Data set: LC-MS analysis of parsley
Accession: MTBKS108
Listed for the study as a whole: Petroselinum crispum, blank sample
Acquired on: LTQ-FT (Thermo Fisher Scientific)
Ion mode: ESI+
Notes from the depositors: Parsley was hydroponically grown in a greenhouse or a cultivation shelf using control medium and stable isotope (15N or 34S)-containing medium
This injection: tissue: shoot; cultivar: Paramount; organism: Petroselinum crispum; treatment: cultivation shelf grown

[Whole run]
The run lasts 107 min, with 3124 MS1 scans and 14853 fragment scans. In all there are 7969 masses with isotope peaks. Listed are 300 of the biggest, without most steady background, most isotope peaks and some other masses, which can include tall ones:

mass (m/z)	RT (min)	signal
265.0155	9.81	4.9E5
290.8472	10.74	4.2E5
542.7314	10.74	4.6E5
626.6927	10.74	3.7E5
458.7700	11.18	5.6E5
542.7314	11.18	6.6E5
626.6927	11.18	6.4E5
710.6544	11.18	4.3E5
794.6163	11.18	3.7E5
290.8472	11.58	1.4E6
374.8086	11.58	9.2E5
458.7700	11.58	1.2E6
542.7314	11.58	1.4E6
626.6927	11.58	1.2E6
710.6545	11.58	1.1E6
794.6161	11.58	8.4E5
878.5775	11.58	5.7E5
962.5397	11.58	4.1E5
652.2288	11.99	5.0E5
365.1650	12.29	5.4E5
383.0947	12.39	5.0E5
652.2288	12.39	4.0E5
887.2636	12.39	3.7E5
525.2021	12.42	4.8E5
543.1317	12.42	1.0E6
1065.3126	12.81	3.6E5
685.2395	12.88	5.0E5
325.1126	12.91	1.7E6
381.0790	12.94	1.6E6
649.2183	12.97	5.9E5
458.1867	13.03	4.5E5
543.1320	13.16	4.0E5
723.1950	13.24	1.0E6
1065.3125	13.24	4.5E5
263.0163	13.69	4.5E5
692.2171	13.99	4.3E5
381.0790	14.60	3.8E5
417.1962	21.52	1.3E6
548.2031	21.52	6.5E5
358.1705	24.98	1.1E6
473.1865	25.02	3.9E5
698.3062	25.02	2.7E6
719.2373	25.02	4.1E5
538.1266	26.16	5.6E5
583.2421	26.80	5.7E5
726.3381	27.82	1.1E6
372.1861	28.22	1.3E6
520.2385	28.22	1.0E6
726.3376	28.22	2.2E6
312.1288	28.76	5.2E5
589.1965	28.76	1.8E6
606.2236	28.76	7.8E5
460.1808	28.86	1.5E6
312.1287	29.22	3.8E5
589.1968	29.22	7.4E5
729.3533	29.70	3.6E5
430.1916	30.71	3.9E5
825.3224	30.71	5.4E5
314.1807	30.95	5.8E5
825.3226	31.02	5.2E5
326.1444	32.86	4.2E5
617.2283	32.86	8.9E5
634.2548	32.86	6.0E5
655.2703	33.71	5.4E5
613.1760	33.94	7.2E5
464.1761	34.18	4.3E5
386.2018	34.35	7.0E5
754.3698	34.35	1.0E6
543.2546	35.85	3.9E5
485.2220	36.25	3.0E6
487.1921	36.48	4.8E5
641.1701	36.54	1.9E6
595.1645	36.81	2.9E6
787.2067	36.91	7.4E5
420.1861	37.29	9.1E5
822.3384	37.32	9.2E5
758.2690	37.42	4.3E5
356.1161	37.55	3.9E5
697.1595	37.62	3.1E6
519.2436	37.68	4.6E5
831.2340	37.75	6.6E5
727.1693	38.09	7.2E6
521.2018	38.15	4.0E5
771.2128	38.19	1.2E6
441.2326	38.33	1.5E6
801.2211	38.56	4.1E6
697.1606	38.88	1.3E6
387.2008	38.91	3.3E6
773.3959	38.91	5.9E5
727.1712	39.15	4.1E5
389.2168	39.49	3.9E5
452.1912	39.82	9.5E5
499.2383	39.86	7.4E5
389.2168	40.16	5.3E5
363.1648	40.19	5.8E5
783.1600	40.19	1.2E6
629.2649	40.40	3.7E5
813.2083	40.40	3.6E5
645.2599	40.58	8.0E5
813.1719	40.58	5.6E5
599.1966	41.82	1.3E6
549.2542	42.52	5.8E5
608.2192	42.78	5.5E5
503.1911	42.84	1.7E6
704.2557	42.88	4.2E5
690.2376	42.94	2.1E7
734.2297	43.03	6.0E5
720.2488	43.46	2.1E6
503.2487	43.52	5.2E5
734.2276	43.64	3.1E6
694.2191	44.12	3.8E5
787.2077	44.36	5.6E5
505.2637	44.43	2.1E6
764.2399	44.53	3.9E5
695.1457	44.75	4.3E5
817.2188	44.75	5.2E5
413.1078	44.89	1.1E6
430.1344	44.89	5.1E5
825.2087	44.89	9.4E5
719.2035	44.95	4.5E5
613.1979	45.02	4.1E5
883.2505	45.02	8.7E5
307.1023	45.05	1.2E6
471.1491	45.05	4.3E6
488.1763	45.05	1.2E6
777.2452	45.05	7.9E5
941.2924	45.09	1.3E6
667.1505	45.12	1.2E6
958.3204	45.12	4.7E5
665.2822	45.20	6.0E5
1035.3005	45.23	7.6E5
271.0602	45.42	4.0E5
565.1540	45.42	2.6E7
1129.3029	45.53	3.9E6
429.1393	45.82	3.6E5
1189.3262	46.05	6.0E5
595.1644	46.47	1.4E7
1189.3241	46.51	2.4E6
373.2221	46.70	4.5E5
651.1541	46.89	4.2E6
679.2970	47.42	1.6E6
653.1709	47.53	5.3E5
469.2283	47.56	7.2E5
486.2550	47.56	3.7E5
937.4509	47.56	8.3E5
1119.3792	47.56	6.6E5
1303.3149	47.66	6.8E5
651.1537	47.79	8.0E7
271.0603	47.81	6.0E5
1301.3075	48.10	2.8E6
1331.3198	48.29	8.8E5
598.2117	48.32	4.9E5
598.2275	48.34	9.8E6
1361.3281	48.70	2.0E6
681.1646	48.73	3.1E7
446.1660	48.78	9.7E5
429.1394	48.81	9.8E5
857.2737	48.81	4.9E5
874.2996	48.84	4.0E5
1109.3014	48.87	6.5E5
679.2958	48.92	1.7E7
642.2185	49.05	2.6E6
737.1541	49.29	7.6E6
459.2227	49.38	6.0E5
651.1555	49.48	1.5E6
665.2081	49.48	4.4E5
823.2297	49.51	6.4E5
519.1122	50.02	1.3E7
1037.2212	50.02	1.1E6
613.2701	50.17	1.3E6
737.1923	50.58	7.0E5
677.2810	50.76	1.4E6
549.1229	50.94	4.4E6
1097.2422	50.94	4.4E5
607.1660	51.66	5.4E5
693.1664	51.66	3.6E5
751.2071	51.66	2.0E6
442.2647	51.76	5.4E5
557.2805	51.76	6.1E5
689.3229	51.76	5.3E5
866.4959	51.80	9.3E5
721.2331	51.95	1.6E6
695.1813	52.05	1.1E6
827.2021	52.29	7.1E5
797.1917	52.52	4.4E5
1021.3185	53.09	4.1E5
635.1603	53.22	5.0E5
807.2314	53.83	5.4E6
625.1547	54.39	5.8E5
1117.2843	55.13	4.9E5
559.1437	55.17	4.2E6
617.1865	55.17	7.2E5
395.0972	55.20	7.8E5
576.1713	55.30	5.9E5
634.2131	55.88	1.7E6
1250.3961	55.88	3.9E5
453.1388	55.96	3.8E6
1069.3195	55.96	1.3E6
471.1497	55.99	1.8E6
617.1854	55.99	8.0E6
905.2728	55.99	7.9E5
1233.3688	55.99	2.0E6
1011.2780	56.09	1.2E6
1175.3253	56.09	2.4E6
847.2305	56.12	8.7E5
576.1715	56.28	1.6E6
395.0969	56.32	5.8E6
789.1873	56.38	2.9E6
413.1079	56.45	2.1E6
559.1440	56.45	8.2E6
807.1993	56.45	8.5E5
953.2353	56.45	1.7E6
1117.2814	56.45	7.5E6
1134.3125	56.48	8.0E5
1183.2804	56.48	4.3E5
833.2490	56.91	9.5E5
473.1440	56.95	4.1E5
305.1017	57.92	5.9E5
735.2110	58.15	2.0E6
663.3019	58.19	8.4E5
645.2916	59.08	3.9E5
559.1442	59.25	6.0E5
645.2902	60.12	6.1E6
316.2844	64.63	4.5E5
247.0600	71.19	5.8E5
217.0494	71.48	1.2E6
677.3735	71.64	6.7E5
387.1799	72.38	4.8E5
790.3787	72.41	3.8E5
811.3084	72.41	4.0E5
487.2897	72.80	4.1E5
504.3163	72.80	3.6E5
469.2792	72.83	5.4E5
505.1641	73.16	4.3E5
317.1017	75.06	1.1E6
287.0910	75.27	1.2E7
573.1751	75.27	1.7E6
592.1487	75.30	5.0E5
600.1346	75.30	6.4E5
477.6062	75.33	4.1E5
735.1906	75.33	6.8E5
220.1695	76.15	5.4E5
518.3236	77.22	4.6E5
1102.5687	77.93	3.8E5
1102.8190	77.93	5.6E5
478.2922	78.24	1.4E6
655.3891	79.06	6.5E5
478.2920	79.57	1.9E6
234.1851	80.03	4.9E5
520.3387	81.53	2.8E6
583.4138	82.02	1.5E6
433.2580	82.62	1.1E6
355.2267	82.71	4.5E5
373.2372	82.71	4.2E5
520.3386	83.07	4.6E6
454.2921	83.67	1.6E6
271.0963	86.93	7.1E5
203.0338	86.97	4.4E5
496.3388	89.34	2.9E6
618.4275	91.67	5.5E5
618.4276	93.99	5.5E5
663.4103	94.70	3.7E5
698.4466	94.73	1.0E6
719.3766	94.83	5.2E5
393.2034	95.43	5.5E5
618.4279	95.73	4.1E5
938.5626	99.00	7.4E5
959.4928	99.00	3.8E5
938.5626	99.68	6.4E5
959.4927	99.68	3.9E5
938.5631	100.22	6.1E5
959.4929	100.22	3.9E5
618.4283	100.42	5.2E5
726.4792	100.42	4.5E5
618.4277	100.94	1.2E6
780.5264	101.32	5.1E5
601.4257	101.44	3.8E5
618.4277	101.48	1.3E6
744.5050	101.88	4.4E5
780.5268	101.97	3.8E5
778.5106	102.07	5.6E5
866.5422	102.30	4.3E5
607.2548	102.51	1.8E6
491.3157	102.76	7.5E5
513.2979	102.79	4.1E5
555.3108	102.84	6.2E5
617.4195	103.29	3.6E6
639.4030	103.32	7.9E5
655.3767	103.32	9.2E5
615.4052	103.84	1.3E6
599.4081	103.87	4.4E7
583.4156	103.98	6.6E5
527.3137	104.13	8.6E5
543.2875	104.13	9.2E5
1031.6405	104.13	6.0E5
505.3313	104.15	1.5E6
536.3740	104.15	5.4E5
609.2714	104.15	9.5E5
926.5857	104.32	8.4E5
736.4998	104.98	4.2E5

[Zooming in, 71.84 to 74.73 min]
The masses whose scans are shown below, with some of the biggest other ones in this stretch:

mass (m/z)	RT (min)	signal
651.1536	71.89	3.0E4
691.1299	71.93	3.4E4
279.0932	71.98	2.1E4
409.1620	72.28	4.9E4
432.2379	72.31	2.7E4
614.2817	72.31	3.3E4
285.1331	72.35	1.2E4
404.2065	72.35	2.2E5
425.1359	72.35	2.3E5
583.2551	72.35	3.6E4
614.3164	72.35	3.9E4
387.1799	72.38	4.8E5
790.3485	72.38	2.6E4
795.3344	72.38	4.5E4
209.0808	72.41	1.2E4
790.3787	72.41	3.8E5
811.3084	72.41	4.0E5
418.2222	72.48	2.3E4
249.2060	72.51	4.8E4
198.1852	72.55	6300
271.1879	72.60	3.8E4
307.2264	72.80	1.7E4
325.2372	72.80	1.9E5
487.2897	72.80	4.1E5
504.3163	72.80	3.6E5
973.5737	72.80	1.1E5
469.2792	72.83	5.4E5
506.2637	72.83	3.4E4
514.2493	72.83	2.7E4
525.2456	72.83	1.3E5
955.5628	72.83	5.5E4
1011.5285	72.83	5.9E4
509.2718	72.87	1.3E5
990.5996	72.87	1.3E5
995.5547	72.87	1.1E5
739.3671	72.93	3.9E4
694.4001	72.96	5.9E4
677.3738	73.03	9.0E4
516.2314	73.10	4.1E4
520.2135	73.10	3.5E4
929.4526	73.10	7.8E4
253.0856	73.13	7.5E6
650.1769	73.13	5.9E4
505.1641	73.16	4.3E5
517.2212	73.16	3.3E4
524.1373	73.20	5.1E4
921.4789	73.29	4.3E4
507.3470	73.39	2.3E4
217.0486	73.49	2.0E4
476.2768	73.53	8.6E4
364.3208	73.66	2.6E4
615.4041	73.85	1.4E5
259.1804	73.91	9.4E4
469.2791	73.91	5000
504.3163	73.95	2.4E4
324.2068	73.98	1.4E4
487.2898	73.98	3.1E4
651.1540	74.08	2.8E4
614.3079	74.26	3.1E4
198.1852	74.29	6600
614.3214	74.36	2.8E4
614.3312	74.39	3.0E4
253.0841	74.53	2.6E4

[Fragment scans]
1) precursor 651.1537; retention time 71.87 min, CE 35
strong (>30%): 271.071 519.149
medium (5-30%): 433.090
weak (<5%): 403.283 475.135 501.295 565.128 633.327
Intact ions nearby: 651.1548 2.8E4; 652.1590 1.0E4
Ranked ion formulas (unconfirmed): C23H32N4O16P+, score 0.08.

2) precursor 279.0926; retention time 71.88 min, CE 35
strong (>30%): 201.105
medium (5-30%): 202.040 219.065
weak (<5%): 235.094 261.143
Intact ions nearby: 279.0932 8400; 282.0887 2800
Ranked ion formulas (unconfirmed): C10H20N2O3PS+, score 0.19.

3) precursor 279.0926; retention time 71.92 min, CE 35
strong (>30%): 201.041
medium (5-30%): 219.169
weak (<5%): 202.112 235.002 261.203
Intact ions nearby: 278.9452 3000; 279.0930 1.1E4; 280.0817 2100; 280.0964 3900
[M+H]+ of C18H15OP; best candidate, uncertain: Triphenylphosphine oxide, O=P(c1ccccc1)(c1ccccc1)c1ccccc1. Some main peaks are unassigned, so the spectrum may be mixed.

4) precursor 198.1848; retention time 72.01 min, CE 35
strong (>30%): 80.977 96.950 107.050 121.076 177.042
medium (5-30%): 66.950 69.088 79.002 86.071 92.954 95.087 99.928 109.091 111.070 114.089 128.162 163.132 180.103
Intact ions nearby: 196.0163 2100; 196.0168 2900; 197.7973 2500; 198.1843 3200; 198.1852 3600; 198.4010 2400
Unknown. The spectrum may be mixed.

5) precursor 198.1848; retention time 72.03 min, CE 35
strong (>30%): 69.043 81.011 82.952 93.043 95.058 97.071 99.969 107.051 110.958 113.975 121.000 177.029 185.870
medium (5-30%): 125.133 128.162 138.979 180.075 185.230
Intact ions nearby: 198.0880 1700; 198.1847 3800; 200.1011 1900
Low-mass fragments fit 125.133 C9H17+.

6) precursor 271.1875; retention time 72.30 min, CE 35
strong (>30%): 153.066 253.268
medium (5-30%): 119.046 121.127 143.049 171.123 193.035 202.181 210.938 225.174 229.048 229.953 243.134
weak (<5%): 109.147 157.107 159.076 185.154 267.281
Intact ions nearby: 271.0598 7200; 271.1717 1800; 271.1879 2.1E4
Low-mass fragments fit 171.123 C7H15N4O+.

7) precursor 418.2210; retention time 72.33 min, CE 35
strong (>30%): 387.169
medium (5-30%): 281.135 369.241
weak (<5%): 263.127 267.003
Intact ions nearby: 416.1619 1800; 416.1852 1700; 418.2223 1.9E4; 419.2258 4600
Ranked ion formulas (unconfirmed): C23H32NO6+, score 0.15.

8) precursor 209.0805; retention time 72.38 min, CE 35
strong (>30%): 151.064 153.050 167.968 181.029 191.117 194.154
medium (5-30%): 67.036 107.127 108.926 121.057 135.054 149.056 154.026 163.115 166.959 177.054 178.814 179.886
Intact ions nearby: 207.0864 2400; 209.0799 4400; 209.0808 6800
Best ion formula, uncertain: C11H13O4+. The call may need more than this one scan. Some main peaks are unassigned, so the spectrum may be mixed.

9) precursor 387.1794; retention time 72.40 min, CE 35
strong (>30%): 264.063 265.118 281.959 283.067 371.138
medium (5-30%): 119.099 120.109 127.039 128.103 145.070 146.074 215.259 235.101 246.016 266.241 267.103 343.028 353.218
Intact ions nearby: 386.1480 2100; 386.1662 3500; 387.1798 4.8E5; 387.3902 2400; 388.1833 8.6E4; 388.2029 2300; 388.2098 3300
Low-mass fragments fit 127.039 C6H7O3+.

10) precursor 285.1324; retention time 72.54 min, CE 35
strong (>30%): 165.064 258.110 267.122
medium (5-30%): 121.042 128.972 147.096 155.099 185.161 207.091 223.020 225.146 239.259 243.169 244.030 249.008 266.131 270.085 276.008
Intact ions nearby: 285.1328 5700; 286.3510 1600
Losses from the precursor: H2O to 267.122.

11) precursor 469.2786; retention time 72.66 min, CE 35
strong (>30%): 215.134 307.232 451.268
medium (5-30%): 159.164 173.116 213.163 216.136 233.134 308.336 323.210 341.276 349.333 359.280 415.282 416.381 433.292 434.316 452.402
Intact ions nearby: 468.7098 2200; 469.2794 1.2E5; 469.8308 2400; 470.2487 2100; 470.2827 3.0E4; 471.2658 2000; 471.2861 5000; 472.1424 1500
Best ion formula, uncertain: C25H41O8+.

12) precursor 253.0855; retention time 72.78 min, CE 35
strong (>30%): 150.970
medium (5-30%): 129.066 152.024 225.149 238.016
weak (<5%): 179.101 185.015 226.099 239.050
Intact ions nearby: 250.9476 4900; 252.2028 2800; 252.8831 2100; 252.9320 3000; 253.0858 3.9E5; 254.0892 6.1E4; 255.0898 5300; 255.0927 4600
Low-mass fragments fit 129.066 C5H9N2O2+. Ranked ion formulas (unconfirmed): C8H17N2O5S+, score 0.13.

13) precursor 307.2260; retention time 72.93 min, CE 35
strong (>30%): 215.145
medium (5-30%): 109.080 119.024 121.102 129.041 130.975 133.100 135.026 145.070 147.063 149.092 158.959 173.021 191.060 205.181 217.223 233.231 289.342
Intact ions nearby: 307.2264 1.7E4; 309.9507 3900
Low-mass fragments fit 121.102 C9H13+.

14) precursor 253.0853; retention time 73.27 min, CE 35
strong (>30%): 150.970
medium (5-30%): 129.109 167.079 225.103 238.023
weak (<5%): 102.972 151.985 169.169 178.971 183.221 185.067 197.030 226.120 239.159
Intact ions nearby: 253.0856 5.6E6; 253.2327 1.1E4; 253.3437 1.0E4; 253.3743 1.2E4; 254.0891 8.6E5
Best ion formula, uncertain: C16H13O3+. This scan alone may not settle the call. Some main peaks are unassigned, so the spectrum may be mixed.

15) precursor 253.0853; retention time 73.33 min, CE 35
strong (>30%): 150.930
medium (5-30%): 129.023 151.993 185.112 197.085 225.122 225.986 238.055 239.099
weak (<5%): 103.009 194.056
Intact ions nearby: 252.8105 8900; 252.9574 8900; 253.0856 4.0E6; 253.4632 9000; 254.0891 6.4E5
Best ion formula, uncertain: C16H13O3+. This scan alone may not settle the call.

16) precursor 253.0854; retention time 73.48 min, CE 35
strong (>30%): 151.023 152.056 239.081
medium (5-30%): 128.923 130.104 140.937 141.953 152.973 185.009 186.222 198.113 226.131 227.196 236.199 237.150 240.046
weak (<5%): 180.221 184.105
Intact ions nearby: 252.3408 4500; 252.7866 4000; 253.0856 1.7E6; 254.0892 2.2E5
Best ion formula, uncertain: C16H13O3+. This scan alone may not settle the call. Some main peaks are unassigned, so the spectrum may be mixed.

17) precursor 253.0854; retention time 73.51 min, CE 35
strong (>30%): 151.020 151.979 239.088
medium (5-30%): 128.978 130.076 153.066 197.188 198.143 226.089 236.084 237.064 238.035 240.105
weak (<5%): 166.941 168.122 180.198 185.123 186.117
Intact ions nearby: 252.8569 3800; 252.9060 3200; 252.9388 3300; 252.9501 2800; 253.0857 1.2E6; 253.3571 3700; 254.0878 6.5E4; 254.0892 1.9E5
Best ion formula, uncertain: C16H13O3+. This scan alone may not settle the call. Some main peaks are unassigned, so the spectrum may be mixed.

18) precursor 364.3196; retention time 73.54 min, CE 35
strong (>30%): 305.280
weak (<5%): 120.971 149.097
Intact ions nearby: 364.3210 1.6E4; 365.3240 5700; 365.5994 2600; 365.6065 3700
Best ion formula, uncertain: C23H42NO2+. This scan alone may not settle the call. Some main peaks are unassigned, so the spectrum may be mixed.

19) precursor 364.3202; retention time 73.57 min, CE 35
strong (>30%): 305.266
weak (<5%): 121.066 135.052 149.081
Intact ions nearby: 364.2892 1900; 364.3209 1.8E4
Best ion formula, uncertain: C23H42NO2+. Some main peaks are unassigned, so the spectrum may be mixed.

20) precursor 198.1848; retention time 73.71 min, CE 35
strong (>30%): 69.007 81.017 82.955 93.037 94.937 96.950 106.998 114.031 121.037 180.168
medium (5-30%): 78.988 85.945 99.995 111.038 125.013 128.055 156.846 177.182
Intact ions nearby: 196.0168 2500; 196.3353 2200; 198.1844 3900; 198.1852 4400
Best ion formula, uncertain: C12H24NO+. Some main peaks are unassigned, so the spectrum may be mixed.

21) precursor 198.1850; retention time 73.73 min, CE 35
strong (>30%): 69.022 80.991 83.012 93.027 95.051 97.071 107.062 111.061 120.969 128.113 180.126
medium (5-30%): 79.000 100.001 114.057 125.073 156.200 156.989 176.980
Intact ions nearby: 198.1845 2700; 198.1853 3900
Best ion formula, uncertain: C12H24NO+. Some main peaks are unassigned, so the spectrum may be mixed.

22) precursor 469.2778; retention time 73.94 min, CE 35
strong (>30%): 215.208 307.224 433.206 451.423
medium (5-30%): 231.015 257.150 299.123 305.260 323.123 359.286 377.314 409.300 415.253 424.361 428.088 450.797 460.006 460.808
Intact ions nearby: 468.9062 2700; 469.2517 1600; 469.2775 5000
Losses from the precursor: C6H10O5 to 307.224.

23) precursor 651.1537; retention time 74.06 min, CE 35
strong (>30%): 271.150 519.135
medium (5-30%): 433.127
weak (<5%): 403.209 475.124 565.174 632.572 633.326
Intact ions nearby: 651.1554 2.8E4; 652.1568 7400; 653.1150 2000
Ranked ion formulas (unconfirmed): C23H32N4O16P+, score 0.14.

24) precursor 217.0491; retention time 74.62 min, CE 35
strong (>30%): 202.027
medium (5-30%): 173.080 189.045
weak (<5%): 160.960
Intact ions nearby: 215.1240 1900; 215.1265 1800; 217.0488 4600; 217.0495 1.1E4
Ranked ion formulas (unconfirmed): C12H9O4+, score 0.88. If right, neutral C12H8O4, [M+H]+.

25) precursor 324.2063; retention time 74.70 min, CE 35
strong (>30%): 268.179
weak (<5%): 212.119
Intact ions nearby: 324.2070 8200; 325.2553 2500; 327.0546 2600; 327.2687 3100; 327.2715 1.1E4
Best ion formula, uncertain: C20H26N3O+. This scan alone may not settle the call.

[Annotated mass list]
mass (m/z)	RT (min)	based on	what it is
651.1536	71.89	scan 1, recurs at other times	unassigned (perhaps background, or a peak's tail)
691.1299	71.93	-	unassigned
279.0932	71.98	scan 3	tentatively Triphenylphosphine oxide, C18H15OP [M+H]+ (the spectrum may be mixed), usually a lab contaminant
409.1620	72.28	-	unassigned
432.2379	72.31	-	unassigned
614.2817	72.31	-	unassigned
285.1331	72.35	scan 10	unassigned
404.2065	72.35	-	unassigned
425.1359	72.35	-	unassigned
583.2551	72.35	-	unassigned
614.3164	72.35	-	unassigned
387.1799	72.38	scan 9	unassigned
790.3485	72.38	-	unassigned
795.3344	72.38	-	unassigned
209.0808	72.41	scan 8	tentatively C11H13O4+ (the spectrum may be mixed)
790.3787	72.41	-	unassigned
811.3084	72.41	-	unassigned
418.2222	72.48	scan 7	unassigned
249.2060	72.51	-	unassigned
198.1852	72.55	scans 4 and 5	unassigned
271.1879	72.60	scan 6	unassigned
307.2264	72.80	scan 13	unassigned
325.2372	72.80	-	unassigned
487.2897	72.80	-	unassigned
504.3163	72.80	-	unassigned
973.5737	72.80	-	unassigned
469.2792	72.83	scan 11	tentatively C25H41O8+
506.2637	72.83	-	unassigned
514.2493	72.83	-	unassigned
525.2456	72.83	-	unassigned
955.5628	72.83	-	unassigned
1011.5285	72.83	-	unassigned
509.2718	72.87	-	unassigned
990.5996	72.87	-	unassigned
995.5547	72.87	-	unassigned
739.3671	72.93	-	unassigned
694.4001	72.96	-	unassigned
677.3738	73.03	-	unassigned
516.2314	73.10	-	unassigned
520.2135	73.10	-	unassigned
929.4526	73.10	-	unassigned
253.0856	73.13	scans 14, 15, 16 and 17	tentatively C16H13O3+ (the spectrum may be mixed)
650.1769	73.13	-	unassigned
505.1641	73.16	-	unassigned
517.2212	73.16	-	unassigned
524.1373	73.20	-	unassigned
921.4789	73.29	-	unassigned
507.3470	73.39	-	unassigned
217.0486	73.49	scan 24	unassigned
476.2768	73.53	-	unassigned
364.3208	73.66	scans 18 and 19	tentatively C23H42NO2+ (the spectrum may be mixed)
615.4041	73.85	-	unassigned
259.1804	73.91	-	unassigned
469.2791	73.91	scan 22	unassigned
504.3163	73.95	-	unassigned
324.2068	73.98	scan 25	tentatively C20H26N3O+
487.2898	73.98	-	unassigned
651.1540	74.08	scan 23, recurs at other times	unassigned (perhaps background, or a peak's tail)
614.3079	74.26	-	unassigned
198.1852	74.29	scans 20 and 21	tentatively C12H24NO+ (the spectrum may be mixed)
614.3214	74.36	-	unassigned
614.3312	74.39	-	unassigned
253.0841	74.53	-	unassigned